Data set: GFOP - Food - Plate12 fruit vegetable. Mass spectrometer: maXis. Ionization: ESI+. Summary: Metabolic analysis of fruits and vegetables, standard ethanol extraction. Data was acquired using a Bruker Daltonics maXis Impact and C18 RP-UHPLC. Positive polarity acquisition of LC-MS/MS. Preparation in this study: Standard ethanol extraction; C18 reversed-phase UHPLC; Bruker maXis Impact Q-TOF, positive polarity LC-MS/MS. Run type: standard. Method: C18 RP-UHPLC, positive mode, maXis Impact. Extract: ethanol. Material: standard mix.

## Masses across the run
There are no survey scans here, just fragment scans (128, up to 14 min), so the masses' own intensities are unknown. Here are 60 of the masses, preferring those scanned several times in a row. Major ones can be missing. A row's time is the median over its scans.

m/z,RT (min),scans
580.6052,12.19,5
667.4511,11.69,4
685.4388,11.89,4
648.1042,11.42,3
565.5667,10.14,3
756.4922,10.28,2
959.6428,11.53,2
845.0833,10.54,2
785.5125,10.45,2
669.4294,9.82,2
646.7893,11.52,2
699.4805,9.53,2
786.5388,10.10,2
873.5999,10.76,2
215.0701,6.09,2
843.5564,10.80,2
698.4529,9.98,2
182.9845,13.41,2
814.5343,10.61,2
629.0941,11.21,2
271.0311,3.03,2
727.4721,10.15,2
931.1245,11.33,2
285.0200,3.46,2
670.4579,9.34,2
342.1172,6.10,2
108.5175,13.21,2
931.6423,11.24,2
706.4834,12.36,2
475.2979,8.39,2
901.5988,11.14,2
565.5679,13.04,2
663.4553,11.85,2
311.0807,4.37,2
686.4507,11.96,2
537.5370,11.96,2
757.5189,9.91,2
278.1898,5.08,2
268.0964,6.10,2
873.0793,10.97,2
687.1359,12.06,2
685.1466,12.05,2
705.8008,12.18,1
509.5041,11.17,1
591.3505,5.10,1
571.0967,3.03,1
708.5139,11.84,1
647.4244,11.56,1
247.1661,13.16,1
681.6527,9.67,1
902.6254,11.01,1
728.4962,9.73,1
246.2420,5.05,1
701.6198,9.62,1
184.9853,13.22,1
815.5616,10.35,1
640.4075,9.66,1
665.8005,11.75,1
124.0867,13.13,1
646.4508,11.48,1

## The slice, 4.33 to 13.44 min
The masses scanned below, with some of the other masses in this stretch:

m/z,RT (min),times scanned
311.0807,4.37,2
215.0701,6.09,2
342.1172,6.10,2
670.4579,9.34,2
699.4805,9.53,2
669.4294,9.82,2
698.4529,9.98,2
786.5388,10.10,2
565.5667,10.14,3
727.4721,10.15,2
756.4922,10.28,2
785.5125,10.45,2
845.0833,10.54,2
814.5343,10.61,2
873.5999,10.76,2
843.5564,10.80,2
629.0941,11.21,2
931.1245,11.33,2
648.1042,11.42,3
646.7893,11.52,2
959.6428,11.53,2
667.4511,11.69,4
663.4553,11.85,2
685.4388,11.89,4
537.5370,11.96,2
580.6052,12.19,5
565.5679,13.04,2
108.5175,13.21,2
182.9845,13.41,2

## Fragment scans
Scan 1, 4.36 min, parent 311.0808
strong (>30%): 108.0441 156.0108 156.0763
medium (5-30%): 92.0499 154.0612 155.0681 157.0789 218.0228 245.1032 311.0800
Assigned ions: 156.0763 C6H10N3O2+, 156.0108 C6H6NO2S+, 108.0441 C6H6NO+. Likely Sulfadimethoxine, COc1cc(NS(=O)(=O)c2ccc(N)cc2)nc(OC)n1 (C12H14N4O4S, [M+H]+).
Structure candidates for C12H14N4O4S [M+H]+, most likely first: Sulfadimethoxine, COc1cc(NS(=O)(=O)c2ccc(N)cc2)nc(OC)n1 0.79 | sulphamoprine, COc1cc(OC)nc(NS(=O)(=O)c2ccc(N)cc2)n1 0.09 | Sulfadoxine, COc1ncnc(NS(=O)(=O)c2ccc(N)cc2)c1OC 0.05 | none of these 0.07

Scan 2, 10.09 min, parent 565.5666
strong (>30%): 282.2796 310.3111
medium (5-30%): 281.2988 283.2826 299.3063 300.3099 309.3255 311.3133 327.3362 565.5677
Fragment formulas: 327.3362 C20H43N2O+, 310.3111 C20H40NO+, 309.3255 C20H41N2+, 299.3063 C18H39N2O+, 282.2796 C18H36NO+. Tentatively N-[2-(hexadecanoylamino)ethyl]octadecanamide, CCCCCCCCCCCCCCCCCC(=O)NCCNC(=O)CCCCCCCCCCCCCCC or a related isomer (C36H72N2O2, [M+H]+). Likely class: Fatty Acyls.
Structure candidates for C36H72N2O2 [M+H]+, most likely first: N-[2-(hexadecanoylamino)ethyl]octadecanamide, CCCCCCCCCCCCCCCCCC(=O)NCCNC(=O)CCCCCCCCCCCCCCC 0.43 | none of these 0.57

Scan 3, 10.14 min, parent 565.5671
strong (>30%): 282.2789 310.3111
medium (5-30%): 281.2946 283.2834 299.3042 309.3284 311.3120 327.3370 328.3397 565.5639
Assigned ions: 327.3370 C20H43N2O+, 310.3111 C20H40NO+, 309.3284 C20H41N2+, 299.3042 C18H39N2O+, 282.2789 C18H36NO+, 281.2946 C18H37N2+. Tentatively N-[2-(hexadecanoylamino)ethyl]octadecanamide, CCCCCCCCCCCCCCCCCC(=O)NCCNC(=O)CCCCCCCCCCCCCCC or a related isomer (C36H72N2O2, [M+H]+).
Structure candidates for C36H72N2O2 [M+H]+, most likely first: N-[2-(hexadecanoylamino)ethyl]octadecanamide, CCCCCCCCCCCCCCCCCC(=O)NCCNC(=O)CCCCCCCCCCCCCCC 0.43 | none of these 0.57

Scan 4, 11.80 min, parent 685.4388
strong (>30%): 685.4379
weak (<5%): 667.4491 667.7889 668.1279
Composition C42H63NaO4P+; not identified further. This ion alone may not settle the call.

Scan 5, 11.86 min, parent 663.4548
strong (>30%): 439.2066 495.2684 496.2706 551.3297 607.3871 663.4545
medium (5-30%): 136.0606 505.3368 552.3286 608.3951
Fragment formulas: 607.3871 C38H56O4P+, 551.3297 C34H48O4P+, 495.2684 C30H40O4P+. Likely Tris(2,4-di-tert-butylphenyl)phosphate, CC(C)(C)c1ccc(OP(=O)(Oc2ccc(C(C)(C)C)cc2C(C)(C)C)Oc2ccc(C(C)(C)C)cc2C(C)(C)C)c(C(C)(C)C)c1 (C42H63O4P, [M+H]+). Likely class: Organic phosphoric acids and derivatives.
Structure candidates for C42H63O4P [M+H]+, most likely first: Tris(2,4-di-tert-butylphenyl)phosphate, CC(C)(C)c1ccc(OP(=O)(Oc2ccc(C(C)(C)C)cc2C(C)(C)C)Oc2ccc(C(C)(C)C)cc2C(C)(C)C)c(C(C)(C)C)c1 0.81 | none of these 0.19

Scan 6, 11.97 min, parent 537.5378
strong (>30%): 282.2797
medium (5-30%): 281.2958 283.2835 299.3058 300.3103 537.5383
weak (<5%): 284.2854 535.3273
Tentatively N-[2-(hexadecanoylamino)ethyl]hexadecanamide, CCCCCCCCCCCCCCCC(=O)NCCNC(=O)CCCCCCCCCCCCCCC or a related isomer (C34H68N2O2, [M+H]+). Likely class: Fatty Acyls.

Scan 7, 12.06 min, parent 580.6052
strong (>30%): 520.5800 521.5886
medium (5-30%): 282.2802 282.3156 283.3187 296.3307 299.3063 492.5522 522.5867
Assigned ions: 520.5800 C36H74N+, 296.3307 C20H42N+, 282.3156 C19H40N+. C38H78NO2+; most likely C38H77NO2 as [M+H]+. No structure assigned.

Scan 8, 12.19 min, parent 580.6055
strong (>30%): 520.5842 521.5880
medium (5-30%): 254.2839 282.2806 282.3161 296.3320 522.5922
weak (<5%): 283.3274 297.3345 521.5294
Mass differences fit C2H4O2 to 520.5842. Peaks explained: 520.5842 C36H74N+, 296.3320 C20H42N+, 282.3161 C19H40N+. C38H78NO2+; most likely C38H77NO2 as [M+H]+. No structure assigned.

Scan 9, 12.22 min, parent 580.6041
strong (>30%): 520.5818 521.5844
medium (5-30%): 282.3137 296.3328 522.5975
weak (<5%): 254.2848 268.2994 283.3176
Mass differences fit C2H4O2 to 520.5818. Assigned product ions: 522.5975 C36H76N+, 520.5818 C36H74N+, 296.3328 C20H42N+, 282.3137 C19H40N+. C38H78NO2+; most likely C38H77NO2 as [M+H]+. No structure assigned.

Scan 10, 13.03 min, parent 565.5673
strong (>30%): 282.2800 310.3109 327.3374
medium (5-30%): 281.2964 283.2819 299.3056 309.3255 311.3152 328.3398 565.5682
Assigned ions: 327.3374 C20H43N2O+, 310.3109 C20H40NO+, 282.2800 C18H36NO+. Tentatively N-[2-(hexadecanoylamino)ethyl]octadecanamide, CCCCCCCCCCCCCCCCCC(=O)NCCNC(=O)CCCCCCCCCCCCCCC or a related isomer (C36H72N2O2, [M+H]+).

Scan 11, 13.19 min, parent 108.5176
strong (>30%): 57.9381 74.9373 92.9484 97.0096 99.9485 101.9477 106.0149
Likely inorganic or metal-containing ion.

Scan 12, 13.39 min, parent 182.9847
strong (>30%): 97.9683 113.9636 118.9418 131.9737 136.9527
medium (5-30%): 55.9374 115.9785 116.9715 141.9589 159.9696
Likely inorganic or metal-containing ion.

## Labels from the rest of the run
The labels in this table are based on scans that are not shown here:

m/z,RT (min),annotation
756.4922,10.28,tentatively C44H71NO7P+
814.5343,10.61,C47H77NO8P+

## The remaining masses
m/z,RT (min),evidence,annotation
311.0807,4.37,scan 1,"likely Sulfadimethoxine, C12H14N4O4S [M+H]+, often an added standard"
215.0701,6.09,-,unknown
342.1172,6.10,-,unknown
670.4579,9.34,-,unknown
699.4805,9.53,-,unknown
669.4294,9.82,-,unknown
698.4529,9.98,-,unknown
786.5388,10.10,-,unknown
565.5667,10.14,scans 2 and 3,"tentatively N-[2-(hexadecanoylamino)ethyl]octadecanamide or an isomer, C36H72N2O2 [M+H]+, usually a lab contaminant"
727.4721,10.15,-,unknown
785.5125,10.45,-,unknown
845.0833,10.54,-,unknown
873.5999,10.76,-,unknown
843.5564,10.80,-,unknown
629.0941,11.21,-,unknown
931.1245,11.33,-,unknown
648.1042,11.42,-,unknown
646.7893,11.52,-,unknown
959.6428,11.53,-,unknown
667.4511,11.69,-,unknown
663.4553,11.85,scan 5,"likely Tris(2,4-di-tert-butylphenyl)phosphate, C42H63O4P [M+H]+, usually a lab contaminant"
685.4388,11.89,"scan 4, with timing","probably [M+Na]+ of the molecule that gives 663.4553 (likely Tris(2,4-di-tert-butylphenyl)phosphate), usually a lab contaminant"
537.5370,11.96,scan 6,"tentatively N-[2-(hexadecanoylamino)ethyl]hexadecanamide or an isomer, C34H68N2O2 [M+H]+, usually a lab contaminant"
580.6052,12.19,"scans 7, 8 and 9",probably C38H77NO2 [M+H]+
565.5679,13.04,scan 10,"tentatively N-[2-(hexadecanoylamino)ethyl]octadecanamide or an isomer, C36H72N2O2 [M+H]+, usually a lab contaminant"
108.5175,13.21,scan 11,probably an inorganic or metal-containing ion
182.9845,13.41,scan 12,probably an inorganic or metal-containing ion

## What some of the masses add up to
- At 11.85 min, 2 masses probably come from one molecule, likely Tris(2,4-di-tert-butylphenyl)phosphate (C42H63O4P), usually a lab contaminant: 663.4553 [M+H]+ and 685.4388 [M+Na]+.